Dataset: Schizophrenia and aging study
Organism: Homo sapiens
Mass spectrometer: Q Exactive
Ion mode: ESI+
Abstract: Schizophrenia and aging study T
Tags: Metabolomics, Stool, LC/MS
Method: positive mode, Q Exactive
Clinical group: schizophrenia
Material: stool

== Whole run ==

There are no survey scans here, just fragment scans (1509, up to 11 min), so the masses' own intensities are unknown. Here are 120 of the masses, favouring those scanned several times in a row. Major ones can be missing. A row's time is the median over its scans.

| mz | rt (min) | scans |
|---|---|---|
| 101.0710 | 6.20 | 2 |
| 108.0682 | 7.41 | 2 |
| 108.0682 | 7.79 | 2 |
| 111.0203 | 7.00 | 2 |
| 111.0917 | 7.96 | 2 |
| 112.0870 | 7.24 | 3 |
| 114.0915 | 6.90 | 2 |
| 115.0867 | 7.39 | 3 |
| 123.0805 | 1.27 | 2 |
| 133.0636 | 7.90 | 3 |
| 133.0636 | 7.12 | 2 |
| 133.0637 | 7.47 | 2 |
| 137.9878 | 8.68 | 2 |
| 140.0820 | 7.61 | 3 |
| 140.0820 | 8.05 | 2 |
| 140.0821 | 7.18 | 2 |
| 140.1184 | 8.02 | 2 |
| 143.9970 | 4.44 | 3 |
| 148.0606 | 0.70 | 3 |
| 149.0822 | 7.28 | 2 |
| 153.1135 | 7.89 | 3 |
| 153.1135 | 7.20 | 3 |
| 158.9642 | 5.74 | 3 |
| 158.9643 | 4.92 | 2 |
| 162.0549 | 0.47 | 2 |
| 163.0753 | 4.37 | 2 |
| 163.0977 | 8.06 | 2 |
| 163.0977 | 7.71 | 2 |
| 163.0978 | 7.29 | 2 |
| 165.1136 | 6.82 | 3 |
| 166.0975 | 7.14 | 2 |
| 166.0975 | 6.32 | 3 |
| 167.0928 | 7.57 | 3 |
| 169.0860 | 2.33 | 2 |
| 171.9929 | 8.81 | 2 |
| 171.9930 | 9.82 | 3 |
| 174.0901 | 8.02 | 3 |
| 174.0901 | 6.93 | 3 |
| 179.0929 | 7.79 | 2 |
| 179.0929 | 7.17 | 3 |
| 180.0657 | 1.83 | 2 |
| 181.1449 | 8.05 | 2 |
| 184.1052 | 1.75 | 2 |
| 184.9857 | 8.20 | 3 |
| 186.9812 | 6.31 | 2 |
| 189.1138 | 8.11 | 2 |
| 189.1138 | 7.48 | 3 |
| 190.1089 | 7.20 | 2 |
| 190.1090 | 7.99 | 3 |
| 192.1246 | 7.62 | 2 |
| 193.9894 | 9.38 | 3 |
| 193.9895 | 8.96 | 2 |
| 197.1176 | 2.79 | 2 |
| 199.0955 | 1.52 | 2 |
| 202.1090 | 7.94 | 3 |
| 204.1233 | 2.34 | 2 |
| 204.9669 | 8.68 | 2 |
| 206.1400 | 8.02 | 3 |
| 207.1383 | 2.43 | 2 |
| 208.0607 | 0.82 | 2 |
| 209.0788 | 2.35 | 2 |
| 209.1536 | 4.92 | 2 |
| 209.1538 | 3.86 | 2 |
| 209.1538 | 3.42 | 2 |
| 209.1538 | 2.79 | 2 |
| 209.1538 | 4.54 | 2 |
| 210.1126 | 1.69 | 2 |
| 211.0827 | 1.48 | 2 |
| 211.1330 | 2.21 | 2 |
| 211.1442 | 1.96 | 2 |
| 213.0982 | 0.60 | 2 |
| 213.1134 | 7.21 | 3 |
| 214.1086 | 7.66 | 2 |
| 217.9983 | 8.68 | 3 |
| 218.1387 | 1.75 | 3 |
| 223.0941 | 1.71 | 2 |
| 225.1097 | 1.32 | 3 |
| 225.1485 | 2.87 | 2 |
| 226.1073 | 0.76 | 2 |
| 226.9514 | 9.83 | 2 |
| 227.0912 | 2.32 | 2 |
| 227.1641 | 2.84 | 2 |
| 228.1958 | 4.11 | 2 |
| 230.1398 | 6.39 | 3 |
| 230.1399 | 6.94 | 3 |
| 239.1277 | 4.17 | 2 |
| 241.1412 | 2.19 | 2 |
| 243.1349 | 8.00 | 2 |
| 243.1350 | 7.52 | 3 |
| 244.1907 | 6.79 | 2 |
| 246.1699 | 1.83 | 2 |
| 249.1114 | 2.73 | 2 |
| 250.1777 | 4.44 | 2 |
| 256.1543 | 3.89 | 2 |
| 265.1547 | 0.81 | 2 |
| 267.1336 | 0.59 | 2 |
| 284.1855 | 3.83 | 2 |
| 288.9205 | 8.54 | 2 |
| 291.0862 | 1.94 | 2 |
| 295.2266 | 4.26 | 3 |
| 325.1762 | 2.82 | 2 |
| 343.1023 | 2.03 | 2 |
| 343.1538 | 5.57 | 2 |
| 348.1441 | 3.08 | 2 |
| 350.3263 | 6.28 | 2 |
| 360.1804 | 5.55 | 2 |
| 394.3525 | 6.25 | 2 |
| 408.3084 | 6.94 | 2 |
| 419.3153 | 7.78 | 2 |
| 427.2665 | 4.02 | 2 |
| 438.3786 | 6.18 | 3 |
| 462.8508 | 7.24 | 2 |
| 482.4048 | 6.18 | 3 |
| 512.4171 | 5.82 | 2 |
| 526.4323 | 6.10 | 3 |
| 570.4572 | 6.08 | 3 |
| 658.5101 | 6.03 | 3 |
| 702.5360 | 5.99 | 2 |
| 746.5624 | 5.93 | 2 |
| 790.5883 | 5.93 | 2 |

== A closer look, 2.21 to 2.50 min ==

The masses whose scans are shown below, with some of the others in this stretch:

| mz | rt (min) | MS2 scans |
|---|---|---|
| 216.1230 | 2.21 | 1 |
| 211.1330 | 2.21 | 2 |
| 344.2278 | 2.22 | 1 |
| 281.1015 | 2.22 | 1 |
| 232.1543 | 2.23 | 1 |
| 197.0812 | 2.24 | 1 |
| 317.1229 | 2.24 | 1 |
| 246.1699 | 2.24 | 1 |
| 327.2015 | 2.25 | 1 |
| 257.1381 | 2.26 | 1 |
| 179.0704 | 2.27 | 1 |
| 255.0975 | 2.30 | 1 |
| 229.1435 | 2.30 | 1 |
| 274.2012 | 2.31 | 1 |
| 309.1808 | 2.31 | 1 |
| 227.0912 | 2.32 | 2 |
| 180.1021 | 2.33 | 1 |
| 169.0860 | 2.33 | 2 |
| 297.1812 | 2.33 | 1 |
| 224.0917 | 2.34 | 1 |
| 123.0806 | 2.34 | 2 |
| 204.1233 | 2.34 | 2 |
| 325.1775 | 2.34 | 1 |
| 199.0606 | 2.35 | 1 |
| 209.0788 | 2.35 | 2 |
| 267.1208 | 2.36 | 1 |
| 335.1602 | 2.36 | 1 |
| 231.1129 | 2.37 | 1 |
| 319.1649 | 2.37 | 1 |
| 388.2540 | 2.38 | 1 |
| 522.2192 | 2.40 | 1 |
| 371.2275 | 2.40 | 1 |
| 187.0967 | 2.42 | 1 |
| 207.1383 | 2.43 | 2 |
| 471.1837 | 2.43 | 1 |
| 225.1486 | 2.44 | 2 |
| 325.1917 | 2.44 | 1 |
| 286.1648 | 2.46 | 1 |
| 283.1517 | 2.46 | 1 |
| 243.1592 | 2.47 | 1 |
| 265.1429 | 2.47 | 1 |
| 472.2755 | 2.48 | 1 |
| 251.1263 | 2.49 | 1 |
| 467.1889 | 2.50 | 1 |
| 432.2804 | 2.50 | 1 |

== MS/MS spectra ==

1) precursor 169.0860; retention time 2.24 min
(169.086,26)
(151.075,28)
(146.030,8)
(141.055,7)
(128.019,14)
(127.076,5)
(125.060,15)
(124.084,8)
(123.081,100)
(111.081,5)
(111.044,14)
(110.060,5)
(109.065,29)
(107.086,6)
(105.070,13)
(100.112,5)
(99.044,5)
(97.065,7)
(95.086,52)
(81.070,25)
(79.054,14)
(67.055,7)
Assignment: The ion is C9H13O3+. Confidence 1.00.
Peak formulas, by exact mass: 67.055: C5H7+ (loss of C4H6O3); 79.054: C6H7+ (loss of C3H6O3); 81.070: C6H9+ (loss of C3H4O3); 95.086: C7H11+ (loss of C2H2O3); 97.065: C6H9O+ (loss of C3H4O2); 99.044: C5H7O2+ (loss of C4H6O); 105.070: C8H9+ (loss of CH2O2 + H2O); 107.086: C8H11+ (loss of CH2O3); 109.065: C7H9O+ (loss of C2H4O2); 111.044: C6H7O2+ (loss of C3H6O); 111.081: C7H11O+ (loss of C2H2O2); 123.081: C8H11O+ (loss of CH2O2); 125.060: C7H9O2+ (loss of C2H4O); 127.076: C7H11O2+ (loss of C2H2O); 141.055: C7H9O3+ (loss of C2H4); 151.075: C9H11O2+ (loss of H2O); 169.086: precursor

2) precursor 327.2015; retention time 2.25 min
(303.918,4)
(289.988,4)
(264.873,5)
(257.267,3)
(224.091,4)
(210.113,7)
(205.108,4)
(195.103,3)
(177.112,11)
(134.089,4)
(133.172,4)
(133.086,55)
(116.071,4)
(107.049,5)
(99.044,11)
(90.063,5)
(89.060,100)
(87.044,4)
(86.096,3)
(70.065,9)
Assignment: heptaethylene glycol, OCCOCCOCCOCCOCCOCCOCCO; C14H30O8, [M+H]+. No standard was run. Confidence 0.97. Class: Organooxygen compounds.
Peak formulas, by exact mass: 87.044: C4H7O2+; 89.060: C4H9O2+; 99.044: C5H7O2+; 107.049: C7H7O+; 133.086: C6H13O3+ (loss of C8H18O5); 177.112: C8H17O4+ (loss of C6H14O4)
Chance of each structure for C14H30O8 [M+H]+: heptaethylene glycol, OCCOCCOCCOCCOCCOCCOCCO: 97%; something else: 3%

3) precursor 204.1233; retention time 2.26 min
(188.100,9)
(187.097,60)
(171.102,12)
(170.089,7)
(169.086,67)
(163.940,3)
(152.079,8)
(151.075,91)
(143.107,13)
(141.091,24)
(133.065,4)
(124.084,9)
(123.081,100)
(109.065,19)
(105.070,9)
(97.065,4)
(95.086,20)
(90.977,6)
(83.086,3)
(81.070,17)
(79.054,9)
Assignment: Likely formula C9H14O4 ([M+NH4]+, ion C9H18NO4+). Confidence 0.98.
Peak formulas, by exact mass: 79.054: C6H7+; 81.070: C6H9+ (loss of C3H9NO4); 95.086: C7H11+ (loss of C2H7NO4); 97.065: C6H9O+ (loss of C3H9NO3); 105.070: C8H9+; 109.065: C7H9O+; 123.081: C8H11O+; 133.065: C9H9O+; 141.091: C8H13O2+ (loss of CH5NO2); 143.107: C8H15O2+ (loss of CH3NO2); 151.075: C9H11O2+ (loss of 2 H2O + NH3); 169.086: C9H13O3+ (loss of H2O + NH3); 187.097: C9H15O4+ (loss of NH3)

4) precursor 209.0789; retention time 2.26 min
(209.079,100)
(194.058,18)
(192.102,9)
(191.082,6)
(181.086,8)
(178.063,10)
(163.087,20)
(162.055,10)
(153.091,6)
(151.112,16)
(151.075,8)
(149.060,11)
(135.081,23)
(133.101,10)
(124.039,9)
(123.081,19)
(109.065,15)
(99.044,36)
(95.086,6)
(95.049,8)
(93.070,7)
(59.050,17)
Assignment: Appears at about the same time as scan 3, and the two masses fit one molecule, C9H14O4, as [M+NH4]+ there and [M+Na]+ here. That would make the ion C9H14NaO4+.
Peak formulas, by exact mass: 59.050: C3H7O+ (loss of C6H7NaO3); 93.070: C7H9+ (loss of C2H5NaO4); 95.049: C6H7O+ (loss of C3H7NaO3); 95.086: C7H11+ (loss of C2H3NaO4); 99.044: C5H7O2+ (loss of C4H7NaO2); 109.065: C7H9O+ (loss of C2H5NaO3); 123.081: C8H11O+ (loss of CH3NaO3); 135.081: C9H11O+; 149.060: C9H9O2+; 151.075: C9H11O2+; 209.079: precursor

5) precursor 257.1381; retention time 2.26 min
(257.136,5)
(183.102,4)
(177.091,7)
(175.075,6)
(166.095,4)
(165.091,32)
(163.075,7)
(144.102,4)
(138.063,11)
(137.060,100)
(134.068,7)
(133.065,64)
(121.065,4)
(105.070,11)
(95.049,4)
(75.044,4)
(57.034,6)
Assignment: Likely formula C13H20O5 ([M+H]+, ion C13H21O5+). Confidence 0.95.
Peak formulas, by exact mass: 57.034: C3H5O+; 75.044: C3H7O2+ (loss of C10H14O3); 105.070: C8H9+ (loss of C5H12O5); 133.065: C9H9O+; 137.060: C8H9O2+ (loss of C5H12O3); 163.075: C10H11O2+; 165.091: C10H13O2+ (loss of C3H8O3); 175.075: C11H11O2+; 177.091: C11H13O2+; 257.136: precursor
Chance of each structure for C13H20O5 [M+H]+: 2-[4-(3-Hydroxypropyl)-2-methoxyphenoxy]-1,3-propanediol, COc1cc(CCCO)ccc1OC(CO)CO: 17%; something else: 83%

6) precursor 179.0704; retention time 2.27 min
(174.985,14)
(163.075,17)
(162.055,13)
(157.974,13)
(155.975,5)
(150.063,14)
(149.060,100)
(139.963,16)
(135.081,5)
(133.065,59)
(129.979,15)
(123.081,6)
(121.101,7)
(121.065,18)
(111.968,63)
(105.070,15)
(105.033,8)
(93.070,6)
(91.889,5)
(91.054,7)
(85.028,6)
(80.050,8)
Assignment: The ion is C10H11O3+. Possibly formed in the source. Confidence 1.00.
Peak formulas, by exact mass: 85.028: C4H5O2+ (loss of C6H6O); 91.054: C7H7+ (loss of C3H4O3); 93.070: C7H9+ (loss of C3H2O3); 105.033: C7H5O+ (loss of C3H6O2); 105.070: C8H9+ (loss of C2H2O3); 121.065: C8H9O+ (loss of C2H2O2); 123.081: C8H11O+ (loss of C2O2); 133.065: C9H9O+ (loss of CH2O2); 135.081: C9H11O+ (loss of CO2); 149.060: C9H9O2+ (loss of CH2O)

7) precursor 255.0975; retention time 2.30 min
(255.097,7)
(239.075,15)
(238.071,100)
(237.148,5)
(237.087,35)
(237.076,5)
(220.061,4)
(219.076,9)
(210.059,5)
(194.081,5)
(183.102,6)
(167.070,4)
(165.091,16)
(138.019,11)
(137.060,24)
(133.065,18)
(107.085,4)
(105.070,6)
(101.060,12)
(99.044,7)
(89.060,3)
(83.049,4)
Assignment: The ion is C11H15N2O5+. Confidence 1.00.
Peak formulas, by exact mass: 99.044: C5H7O2+ (loss of C6H8N2O3); 101.060: C5H9O2+ (loss of C6H6N2O3); 105.070: C8H9+ (loss of C3H6N2O5); 133.065: C9H9O+ (loss of C2H6N2O4); 137.060: C8H9O2+ (loss of C3H6N2O3); 138.019: C6H4NO3+ (loss of C5H11NO2); 165.091: C10H13O2+ (loss of CH2N2O3); 183.102: C10H15O3+ (loss of CN2O2); 194.081: C10H12NO3+ (loss of CH3NO2); 219.076: C11H11N2O3+ (loss of 2 H2O); 220.061: C11H10NO4+ (loss of H2O + NH3); 237.087: C11H13N2O4+ (loss of H2O); 238.071: C11H12NO5+ (loss of NH3); 255.097: precursor

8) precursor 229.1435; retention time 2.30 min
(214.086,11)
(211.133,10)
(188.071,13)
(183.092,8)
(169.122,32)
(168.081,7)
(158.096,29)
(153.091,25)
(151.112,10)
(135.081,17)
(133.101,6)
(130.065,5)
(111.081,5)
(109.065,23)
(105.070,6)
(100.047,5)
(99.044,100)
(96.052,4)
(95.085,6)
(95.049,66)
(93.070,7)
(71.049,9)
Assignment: Likely formula C12H20O4 ([M+H]+, ion C12H21O4+). Confidence 0.96.
Peak formulas, by exact mass: 71.049: C4H7O+ (loss of C8H14O3); 93.070: C7H9+ (loss of C5H12O4); 95.049: C6H7O+ (loss of C6H14O3); 95.085: C7H11+ (loss of C5H10O4); 99.044: C5H7O2+ (loss of C7H14O2); 105.070: C8H9+; 109.065: C7H9O+ (loss of C5H12O3); 111.081: C7H11O+ (loss of C5H10O3); 133.101: C10H13+; 135.081: C9H11O+; 151.112: C10H15O+ (loss of C2H6O3); 153.091: C9H13O2+ (loss of C3H8O2); 169.122: C10H17O2+ (loss of C2H4O2); 211.133: C12H19O3+ (loss of H2O)
Chance of each structure for C12H20O4 [M+H]+: 11-hydroxydodecane-2,5,8-trione, CC(=O)CCC(=O)CCC(=O)CCC(C)O: 10%; something else: 90%

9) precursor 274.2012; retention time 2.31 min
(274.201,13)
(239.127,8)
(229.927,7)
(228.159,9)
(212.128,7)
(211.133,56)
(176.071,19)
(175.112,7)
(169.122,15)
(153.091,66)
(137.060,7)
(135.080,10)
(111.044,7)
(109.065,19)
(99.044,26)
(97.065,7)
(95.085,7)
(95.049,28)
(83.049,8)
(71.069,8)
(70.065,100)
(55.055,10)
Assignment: Ion formula probably C14H28NO4+. Confidence 0.63.
Peak formulas, by exact mass: 55.055: C4H7+; 70.065: C4H8N+; 83.049: C5H7O+ (loss of C9H21NO3); 95.049: C6H7O+; 95.085: C7H11+ (loss of C7H17NO4); 97.065: C6H9O+ (loss of C8H19NO3); 99.044: C5H7O2+ (loss of C9H21NO2); 109.065: C7H9O+; 111.044: C6H7O2+; 135.080: C9H11O+; 137.060: C8H9O2+; 169.122: C10H17O2+ (loss of C4H11NO2); 175.112: C12H15O+; 211.133: C12H19O3+; 212.128: C11H18NO3+; 228.159: C12H22NO3+ (loss of C2H6O); 274.201: precursor

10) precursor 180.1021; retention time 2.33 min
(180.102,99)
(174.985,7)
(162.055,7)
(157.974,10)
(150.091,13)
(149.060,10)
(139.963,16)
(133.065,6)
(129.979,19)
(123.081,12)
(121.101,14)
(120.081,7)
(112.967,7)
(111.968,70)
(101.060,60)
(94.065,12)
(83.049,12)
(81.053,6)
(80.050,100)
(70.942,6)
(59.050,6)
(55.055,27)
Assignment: The ion is C10H14NO2+. Confidence 0.99.
Peak formulas, by exact mass: 55.055: C4H7+ (loss of C6H7NO2); 59.050: C3H7O+ (loss of C7H7NO); 80.050: C5H6N+ (loss of C5H8O2); 83.049: C5H7O+ (loss of C5H7NO); 94.065: C6H8N+ (loss of C4H6O2); 101.060: C5H9O2+ (loss of C5H5N); 120.081: C8H10N+ (loss of C2H4O2); 121.101: C9H13+ (loss of CHNO2); 123.081: C8H11O+ (loss of C2H3NO); 133.065: C9H9O+ (loss of CH5NO); 149.060: C9H9O2+ (loss of CH5N); 150.091: C9H12NO+ (loss of CH2O); 180.102: precursor
Chance of each structure for C10H14NO2 [M]+: carboxybutylpyridinium, O=C(O)CCCC[n+]1ccccc1: 16%; something else: 84%

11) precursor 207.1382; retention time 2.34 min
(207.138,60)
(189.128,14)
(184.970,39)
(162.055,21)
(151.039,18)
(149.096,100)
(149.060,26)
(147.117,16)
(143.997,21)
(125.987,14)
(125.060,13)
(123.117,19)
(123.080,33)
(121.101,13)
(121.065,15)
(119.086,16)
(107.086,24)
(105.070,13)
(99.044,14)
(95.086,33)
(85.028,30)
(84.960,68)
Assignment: The ion is C13H19O2+. Confidence 1.00.
Peak formulas, by exact mass: 85.028: C4H5O2+ (loss of C9H14); 95.086: C7H11+ (loss of C6H8O2); 99.044: C5H7O2+ (loss of C8H12); 105.070: C8H9+ (loss of C5H10O2); 107.086: C8H11+ (loss of C5H8O2); 119.086: C9H11+ (loss of C4H8O2); 121.065: C8H9O+ (loss of C5H10O); 121.101: C9H13+ (loss of C4H6O2); 123.080: C8H11O+ (loss of C5H8O); 123.117: C9H15+ (loss of C4H4O2); 125.060: C7H9O2+ (loss of C6H10); 147.117: C11H15+ (loss of C2H4O2); 149.060: C9H9O2+ (loss of C4H10); 149.096: C10H13O+ (loss of C3H6O); 189.128: C13H17O+ (loss of H2O); 207.138: precursor

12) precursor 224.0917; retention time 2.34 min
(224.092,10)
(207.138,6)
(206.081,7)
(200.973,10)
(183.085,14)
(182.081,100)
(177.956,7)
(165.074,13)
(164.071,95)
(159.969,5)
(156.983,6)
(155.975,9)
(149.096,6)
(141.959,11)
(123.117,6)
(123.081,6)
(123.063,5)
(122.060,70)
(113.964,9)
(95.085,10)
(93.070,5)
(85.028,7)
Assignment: Likely formula C11H13NO4 ([M+H]+, ion C11H14NO4+). Confidence 0.94. Class: Phenylpropanoic acids.
Peak formulas, by exact mass: 85.028: C4H5O2+ (loss of C7H9NO2); 93.070: C7H9+ (loss of C4H5NO4); 95.085: C7H11+ (loss of C4H3NO4); 122.060: C7H8NO+ (loss of C4H6O3); 123.081: C8H11O+ (loss of C3H3NO3); 149.096: C10H13O+ (loss of CHNO3); 164.071: C9H10NO2+ (loss of C2H4O2); 182.081: C9H12NO3+ (loss of C2H2O); 206.081: C11H12NO3+ (loss of H2O); 224.092: precursor
Chance of each structure for C11H13NO4 [M+H]+: 3-(3-acetamido-4-hydroxyphenyl)propanoic acid, CC(=O)Nc1cc(CCC(=O)O)ccc1O: 26%; something else: 74%

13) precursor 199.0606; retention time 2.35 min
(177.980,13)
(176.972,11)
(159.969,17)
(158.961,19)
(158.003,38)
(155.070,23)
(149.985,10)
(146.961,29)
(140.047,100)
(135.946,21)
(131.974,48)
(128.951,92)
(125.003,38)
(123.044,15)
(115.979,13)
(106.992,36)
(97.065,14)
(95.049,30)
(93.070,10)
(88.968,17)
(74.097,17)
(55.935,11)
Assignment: Likely formula C9H10O5 ([M+H]+, ion C9H11O5+). Much of the strong signal is not assigned to this ion.

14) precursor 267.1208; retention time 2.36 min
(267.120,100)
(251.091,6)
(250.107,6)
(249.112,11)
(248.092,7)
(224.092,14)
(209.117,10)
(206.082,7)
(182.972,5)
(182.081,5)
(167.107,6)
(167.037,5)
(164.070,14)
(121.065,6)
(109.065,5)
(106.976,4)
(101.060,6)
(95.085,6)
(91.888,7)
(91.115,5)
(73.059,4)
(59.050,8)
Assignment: Ion formula probably C12H20NaO5+. A better scan would help confirm this.

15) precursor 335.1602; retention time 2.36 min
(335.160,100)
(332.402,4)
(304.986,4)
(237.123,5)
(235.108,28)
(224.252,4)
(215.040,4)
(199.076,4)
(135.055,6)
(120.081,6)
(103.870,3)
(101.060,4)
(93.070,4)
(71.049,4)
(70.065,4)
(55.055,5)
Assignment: Likely formula C17H22N2O5 ([M+H]+, ion C17H23N2O5+). Confidence 0.70.
Peak formulas, by exact mass: 55.055: C4H7+; 70.065: C4H8N+; 71.049: C4H7O+; 93.070: C7H9+; 101.060: C5H9O2+; 120.081: C8H10N+; 135.055: C7H7N2O+; 199.076: C13H11O2+ (loss of C4H12N2O3); 235.108: C12H15N2O3+ (loss of C5H8O2); 237.123: C12H17N2O3+ (loss of C5H6O2); 335.160: precursor

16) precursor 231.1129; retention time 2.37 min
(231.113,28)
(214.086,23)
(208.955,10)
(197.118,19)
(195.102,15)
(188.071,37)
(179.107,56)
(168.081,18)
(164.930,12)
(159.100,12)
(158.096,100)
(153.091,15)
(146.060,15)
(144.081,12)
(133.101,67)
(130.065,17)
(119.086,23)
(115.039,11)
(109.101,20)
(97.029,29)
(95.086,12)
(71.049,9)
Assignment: Tentatively Tetrahydroharman-3-carboxylic acid, CC1NC(C(=O)O)Cc2c1[nH]c1ccccc21 (C13H14N2O2, [M+H]+). Confidence 0.60. Class: Harmala alkaloids.
Peak formulas, by exact mass: 71.049: C4H7O+ (loss of C9H8N2O); 95.086: C7H11+ (loss of C6H4N2O2); 97.029: C5H5O2+ (loss of C8H10N2); 119.086: C9H11+ (loss of C4H4N2O2); 130.065: C9H8N+ (loss of C4H7NO2); 133.101: C10H13+ (loss of C3H2N2O2); 144.081: C10H10N+ (loss of C3H5NO2); 146.060: C9H8NO+ (loss of C4H7NO); 153.091: C9H13O2+ (loss of C4H2N2); 158.096: C11H12N+ (loss of C2H3NO2); 168.081: C12H10N+ (loss of CH5NO2); 188.071: C11H10NO2+ (loss of C2H5N); 214.086: C13H12NO2+ (loss of NH3); 231.113: precursor
Chance of each structure for C13H14N2O2 [M+H]+: Tetrahydroharman-3-carboxylic acid, CC1NC(C(=O)O)Cc2c1[nH]c1ccccc21: 60%; CC1c2c([nH]c3ccccc23)CNC1C(=O)O: 5%; something else: 35%

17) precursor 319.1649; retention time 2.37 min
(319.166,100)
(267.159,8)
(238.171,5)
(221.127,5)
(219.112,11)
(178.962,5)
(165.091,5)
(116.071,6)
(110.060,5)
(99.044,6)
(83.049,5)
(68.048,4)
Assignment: Likely formula C17H22N2O4 ([M+H]+, ion C17H23N2O4+). A better scan would help confirm this. Confidence 0.73.
Peak formulas, by exact mass: 83.049: C5H7O+; 99.044: C5H7O2+; 110.060: C6H8NO+; 116.071: C5H10NO2+; 165.091: C10H13O2+ (loss of C7H10N2O2); 219.112: C12H15N2O2+ (loss of C5H8O2); 319.166: precursor

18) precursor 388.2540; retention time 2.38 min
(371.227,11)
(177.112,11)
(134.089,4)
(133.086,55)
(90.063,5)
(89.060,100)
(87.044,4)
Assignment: Octaethylene glycol, OCCOCCOCCOCCOCCOCCOCCOCCO; C16H34O9, [M+NH4]+. No standard was run. Confidence 0.90. Class: Organooxygen compounds.
Peak formulas, by exact mass: 89.060: C4H9O2+; 133.086: C6H13O3+; 177.112: C8H17O4+; 371.227: C16H35O9+ (loss of NH3)
Chance of each structure for C16H34O9 [M+NH4]+: Octaethylene glycol, OCCOCCOCCOCCOCCOCCOCCOCCO: 90%; something else: 10%

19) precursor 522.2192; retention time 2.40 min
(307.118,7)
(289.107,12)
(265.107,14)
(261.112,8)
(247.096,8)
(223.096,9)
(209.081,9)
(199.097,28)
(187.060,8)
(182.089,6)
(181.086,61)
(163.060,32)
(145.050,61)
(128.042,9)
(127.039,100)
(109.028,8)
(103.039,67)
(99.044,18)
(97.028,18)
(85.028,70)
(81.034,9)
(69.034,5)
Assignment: Likely formula C22H32O13 ([M+NH4]+, ion C22H36NO13+). Confidence 0.99.
Peak formulas, by exact mass: 69.034: C4H5O+; 81.034: C5H5O+; 85.028: C4H5O2+; 97.028: C5H5O2+; 99.044: C5H7O2+; 103.039: C4H7O3+; 109.028: C6H5O2+; 127.039: C6H7O3+; 145.050: C6H9O4+; 163.060: C6H11O5+; 181.086: C10H13O3+; 187.060: C8H11O5+; 199.097: C10H15O4+; 209.081: C11H13O4+; 223.096: C12H15O4+; 247.096: C14H15O4+; 261.112: C15H17O4+; 265.107: C14H17O5+

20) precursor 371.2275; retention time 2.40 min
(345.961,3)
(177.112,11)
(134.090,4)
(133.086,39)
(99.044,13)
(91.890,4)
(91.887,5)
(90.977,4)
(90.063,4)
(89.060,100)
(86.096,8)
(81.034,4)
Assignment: Appears at about the same time as scan 18, and the two masses fit one molecule, C16H34O9, as [M+NH4]+ there and [M+H]+ here. Likely Octaethylene glycol, OCCOCCOCCOCCOCCOCCOCCOCCO (C16H34O9, [M+H]+). Confidence 0.89. Class: Organooxygen compounds.
Peak formulas, by exact mass: 89.060: C4H9O2+; 99.044: C5H7O2+; 133.086: C6H13O3+; 177.112: C8H17O4+ (loss of C8H18O5)
Chance of each structure for C16H34O9 [M+H]+: Octaethylene glycol, OCCOCCOCCOCCOCCOCCOCCOCCO: 89%; something else: 11%

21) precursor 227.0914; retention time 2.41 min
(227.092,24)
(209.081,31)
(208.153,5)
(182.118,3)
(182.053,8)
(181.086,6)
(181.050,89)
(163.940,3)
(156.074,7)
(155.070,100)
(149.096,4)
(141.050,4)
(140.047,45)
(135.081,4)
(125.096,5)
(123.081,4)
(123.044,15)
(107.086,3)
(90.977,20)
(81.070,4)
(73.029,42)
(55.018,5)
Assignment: Likely formula C11H14O5 ([M+H]+, ion C11H15O5+). Confidence 0.99. Class: Organooxygen compounds.
Peak formulas, by exact mass: 55.018: C3H3O+ (loss of C8H12O4); 73.029: C3H5O2+ (loss of C8H10O3); 123.044: C7H7O2+ (loss of C4H8O3); 123.081: C8H11O+ (loss of C3H4O4); 125.096: C8H13O+ (loss of C3H2O4); 135.081: C9H11O+ (loss of C2H4O4); 140.047: C7H8O3+•; 149.096: C10H13O+ (loss of CH2O4); 155.070: C8H11O3+ (loss of C3H4O2); 181.050: C9H9O4+ (loss of C2H6O); 181.086: C10H13O3+ (loss of CH2O2); 209.081: C11H13O4+ (loss of H2O); 227.092: precursor
Chance of each structure for C11H14O5 [M+H]+: COc1cc(C(=O)CCO)cc(OC)c1O: 44%; COc1cc(C(=O)CCO)cc(CO)c1O: 3%; something else: 53%

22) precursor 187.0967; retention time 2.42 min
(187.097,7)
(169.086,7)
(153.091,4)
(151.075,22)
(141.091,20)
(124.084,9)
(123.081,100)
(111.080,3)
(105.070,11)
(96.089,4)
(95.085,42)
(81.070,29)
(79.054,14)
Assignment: Appears at about the same time as scan 3, and together they fit one molecule, C9H14O4, as [M+NH4]+ there and [M+H]+ here. The ion is then C9H15O4+.
Peak formulas, by exact mass: 79.054: C6H7+ (loss of C3H8O4); 81.070: C6H9+ (loss of C3H6O4); 95.085: C7H11+ (loss of C2H4O4); 105.070: C8H9+; 123.081: C8H11O+ (loss of CH2O2 + H2O); 141.091: C8H13O2+ (loss of CH2O2); 151.075: C9H11O2+ (loss of 2 H2O); 169.086: C9H13O3+ (loss of H2O); 187.097: precursor

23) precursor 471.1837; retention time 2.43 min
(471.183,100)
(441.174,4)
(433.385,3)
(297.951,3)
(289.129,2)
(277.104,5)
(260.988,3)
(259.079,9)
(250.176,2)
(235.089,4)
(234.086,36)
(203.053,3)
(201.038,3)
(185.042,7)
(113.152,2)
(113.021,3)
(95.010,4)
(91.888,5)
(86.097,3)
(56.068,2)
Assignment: Likely formula C20H32O11 ([M+Na]+, ion C20H32NaO11+). Confidence 0.95.
Peak formulas, by exact mass: 95.010: C3H4NaO2+; 113.021: C3H6NaO3+; 185.042: C6H10NaO5+; 201.038: C6H10NaO6+; 203.053: C6H12NaO6+; 234.086: C11H15NaO4+•; 259.079: C9H16NaO7+; 260.988: C8H5O10+; 277.104: C13H18NaO5+ (loss of C7H14O6); 289.129: C13H21O7+ (loss of C7H11NaO4); 441.174: C19H30NaO10+ (loss of CH2O); 471.183: precursor
Chance of each structure for C20H32O11 [M+Na]+: COc1cc(CCCO)cc(OC)c1OC(CO)COC1OC(CO)C(O)C(O)C1O (in silico): 19%; COc1cc(OC(CO)COC2OC(CO)C(O)C(O)C2O)c(OC)cc1CCCO: 13%; something else: 68%

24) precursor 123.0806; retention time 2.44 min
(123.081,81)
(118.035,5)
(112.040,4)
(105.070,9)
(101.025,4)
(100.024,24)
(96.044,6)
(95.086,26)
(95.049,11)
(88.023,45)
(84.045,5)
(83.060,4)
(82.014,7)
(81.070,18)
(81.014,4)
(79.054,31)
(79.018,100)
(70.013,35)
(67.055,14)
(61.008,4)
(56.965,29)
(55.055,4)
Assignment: Likely formula C8H10O ([M+H]+, ion C8H11O+). Confidence 0.97.
Peak formulas, by exact mass: 67.055: C5H7+ (loss of C3H4O); 79.018: C5H3O+ (loss of C3H8); 79.054: C6H7+ (loss of C2H4O); 81.070: C6H9+ (loss of C2H2O); 95.049: C6H7O+ (loss of C2H4); 95.086: C7H11+ (loss of CO); 105.070: C8H9+ (loss of H2O); 123.081: precursor

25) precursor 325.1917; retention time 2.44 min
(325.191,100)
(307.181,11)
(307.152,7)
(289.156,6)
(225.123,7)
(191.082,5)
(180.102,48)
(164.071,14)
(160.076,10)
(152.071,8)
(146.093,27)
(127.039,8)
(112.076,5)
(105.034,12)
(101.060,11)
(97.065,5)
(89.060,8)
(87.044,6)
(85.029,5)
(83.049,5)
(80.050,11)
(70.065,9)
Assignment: Ion formula probably C20H25N2O2+. Confidence 0.68.
Peak formulas, by exact mass: 70.065: C4H8N+; 80.050: C5H6N+; 83.049: C5H7O+; 85.029: C4H5O2+; 87.044: C4H7O2+; 97.065: C6H9O+; 101.060: C5H9O2+; 105.034: C7H5O+; 112.076: C6H10NO+; 152.071: C8H10NO2+ (loss of C12H15N); 160.076: C10H10NO+ (loss of C10H15NO); 164.071: C9H10NO2+ (loss of C11H15N); 180.102: C10H14NO2+ (loss of C10H11N); 191.082: C10H11N2O2+ (loss of C10H14); 307.181: C20H23N2O+ (loss of H2O); 325.191: precursor

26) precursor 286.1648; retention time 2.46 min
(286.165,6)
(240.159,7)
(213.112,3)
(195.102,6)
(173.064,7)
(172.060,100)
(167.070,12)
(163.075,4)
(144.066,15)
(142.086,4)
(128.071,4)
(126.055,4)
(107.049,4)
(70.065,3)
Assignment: Likely formula C14H23NO5 ([M+H]+, ion C14H24NO5+). Confidence 0.92. Class: Carboxylic acids and derivatives.
Peak formulas, by exact mass: 126.055: C6H8NO2+ (loss of C8H16O3); 144.066: C6H10NO3+ (loss of C8H14O2); 167.070: C9H11O3+ (loss of C5H13NO2); 172.060: C7H10NO4+ (loss of C7H14O); 195.102: C11H15O3+ (loss of C3H9NO2); 240.159: C13H22NO3+ (loss of CH2O2); 286.165: precursor

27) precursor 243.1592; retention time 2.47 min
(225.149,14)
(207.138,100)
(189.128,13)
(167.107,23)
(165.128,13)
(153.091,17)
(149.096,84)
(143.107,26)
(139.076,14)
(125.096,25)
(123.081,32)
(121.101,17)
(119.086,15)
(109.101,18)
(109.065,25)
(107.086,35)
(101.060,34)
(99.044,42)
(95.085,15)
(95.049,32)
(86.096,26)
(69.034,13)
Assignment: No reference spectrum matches. No formula scored well. Mass differences fit H2O to 225.149, 2 H2O to 207.138, 3 H2O to 189.128. Small ions: 165.128 C11H17O+, 143.107 C8H15O2+, 139.076 C8H11O2+, 125.096 C8H13O+, 123.081 C8H11O+, 121.101 C9H13+, 109.101 C8H13+, 109.065 C7H9O+, 107.086 C8H11+, 101.060 C5H9O2+, 99.044 C5H7O2+, 95.085 C7H11+, 95.049 C6H7O+, 86.096 C5H12N+, 69.034 C4H5O+. Commonly read as 86.096 (leucine or isoleucine immonium), though other structures fit.

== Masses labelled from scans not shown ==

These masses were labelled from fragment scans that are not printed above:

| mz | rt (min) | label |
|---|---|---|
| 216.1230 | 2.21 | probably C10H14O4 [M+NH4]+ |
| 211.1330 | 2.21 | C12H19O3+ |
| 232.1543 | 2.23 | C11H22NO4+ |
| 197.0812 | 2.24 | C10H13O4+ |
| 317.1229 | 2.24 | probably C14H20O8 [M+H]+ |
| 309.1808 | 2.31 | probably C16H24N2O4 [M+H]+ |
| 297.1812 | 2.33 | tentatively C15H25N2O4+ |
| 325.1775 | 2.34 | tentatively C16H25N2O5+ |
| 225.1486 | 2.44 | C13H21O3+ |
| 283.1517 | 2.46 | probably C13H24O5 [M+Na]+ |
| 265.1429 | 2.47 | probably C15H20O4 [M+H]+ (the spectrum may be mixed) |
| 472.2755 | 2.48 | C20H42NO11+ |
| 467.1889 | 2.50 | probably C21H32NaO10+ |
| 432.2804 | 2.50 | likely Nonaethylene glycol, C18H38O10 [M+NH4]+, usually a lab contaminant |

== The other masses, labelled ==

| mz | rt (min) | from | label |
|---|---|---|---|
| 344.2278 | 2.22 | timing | probably [M+NH4]+ of the molecule that gives 327.2015 (heptaethylene glycol), usually a lab contaminant |
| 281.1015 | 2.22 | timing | probably [M+H-2H2O]+ of the molecule that gives 317.1229 (C14H20O8) |
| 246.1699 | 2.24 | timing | probably [M+NH4]+ of the molecule that gives 229.1435 (C12H20O4) |
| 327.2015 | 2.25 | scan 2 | heptaethylene glycol, C14H30O8 [M+H]+, usually a lab contaminant |
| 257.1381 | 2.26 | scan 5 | probably C13H20O5 [M+H]+ |
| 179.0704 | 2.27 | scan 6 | C10H11O3+ |
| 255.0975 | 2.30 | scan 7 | C11H15N2O5+ |
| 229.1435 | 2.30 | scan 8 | probably C12H20O4 [M+H]+ |
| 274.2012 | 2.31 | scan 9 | tentatively C14H28NO4+ |
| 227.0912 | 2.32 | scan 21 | probably C11H14O5 [M+H]+ |
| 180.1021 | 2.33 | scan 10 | C10H14NO2+ |
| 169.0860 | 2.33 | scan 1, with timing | probably [M+H-H2O]+ of the molecule that gives 204.1233 (C9H14O4) |
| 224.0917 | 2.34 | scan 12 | probably C11H13NO4 [M+H]+ |
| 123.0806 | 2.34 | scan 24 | probably C8H10O [M+H]+ |
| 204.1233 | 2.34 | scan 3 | probably C9H14O4 [M+NH4]+ |
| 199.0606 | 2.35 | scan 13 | probably C9H10O5 [M+H]+ (the spectrum may be mixed) |
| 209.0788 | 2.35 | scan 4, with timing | probably [M+Na]+ of the molecule that gives 204.1233 (C9H14O4) |
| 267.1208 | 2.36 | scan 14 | tentatively C12H20NaO5+ |
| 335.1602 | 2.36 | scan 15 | probably C17H22N2O5 [M+H]+ |
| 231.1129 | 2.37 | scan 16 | tentatively Tetrahydroharman-3-carboxylic acid, C13H14N2O2 [M+H]+ |
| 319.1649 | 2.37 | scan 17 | probably C17H22N2O4 [M+H]+ |
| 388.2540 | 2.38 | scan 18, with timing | probably [M+NH4]+ of the molecule that gives 371.2275 (likely Octaethylene glycol), usually a lab contaminant |
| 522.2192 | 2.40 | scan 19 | probably C22H32O13 [M+NH4]+ |
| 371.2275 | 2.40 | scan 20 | likely Octaethylene glycol, C16H34O9 [M+H]+, usually a lab contaminant |
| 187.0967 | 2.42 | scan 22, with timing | probably [M+H]+ of the molecule that gives 204.1233 (C9H14O4) |
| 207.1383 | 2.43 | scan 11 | C13H19O2+ |
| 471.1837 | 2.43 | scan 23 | probably C20H32O11 [M+Na]+ |
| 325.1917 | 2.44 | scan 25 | tentatively C20H25N2O2+ |
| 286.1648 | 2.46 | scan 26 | probably C14H23NO5 [M+H]+ |
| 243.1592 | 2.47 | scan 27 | unknown |
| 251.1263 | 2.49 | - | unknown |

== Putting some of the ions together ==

- At 2.24 min, 2 masses probably come from one molecule, C14H20O8: 317.1229 [M+H]+ and 281.1015 [M+H-2H2O]+.
- At 2.25 min, 2 masses probably come from one molecule, heptaethylene glycol (C14H30O8), usually a lab contaminant: 327.2015 [M+H]+ and 344.2278 [M+NH4]+.
- At 2.30 min, 2 masses probably come from one molecule, C12H20O4: 229.1435 [M+H]+ and 246.1699 [M+NH4]+.
- At 2.34 min, 4 masses probably come from one molecule, C9H14O4: 204.1233 [M+NH4]+, 187.0967 [M+H]+, 209.0788 [M+Na]+ and 169.0860 [M+H-H2O]+.
- At 2.40 min, 2 masses probably come from one molecule, likely Octaethylene glycol (C16H34O9), usually a lab contaminant: 371.2275 [M+H]+ and 388.2540 [M+NH4]+.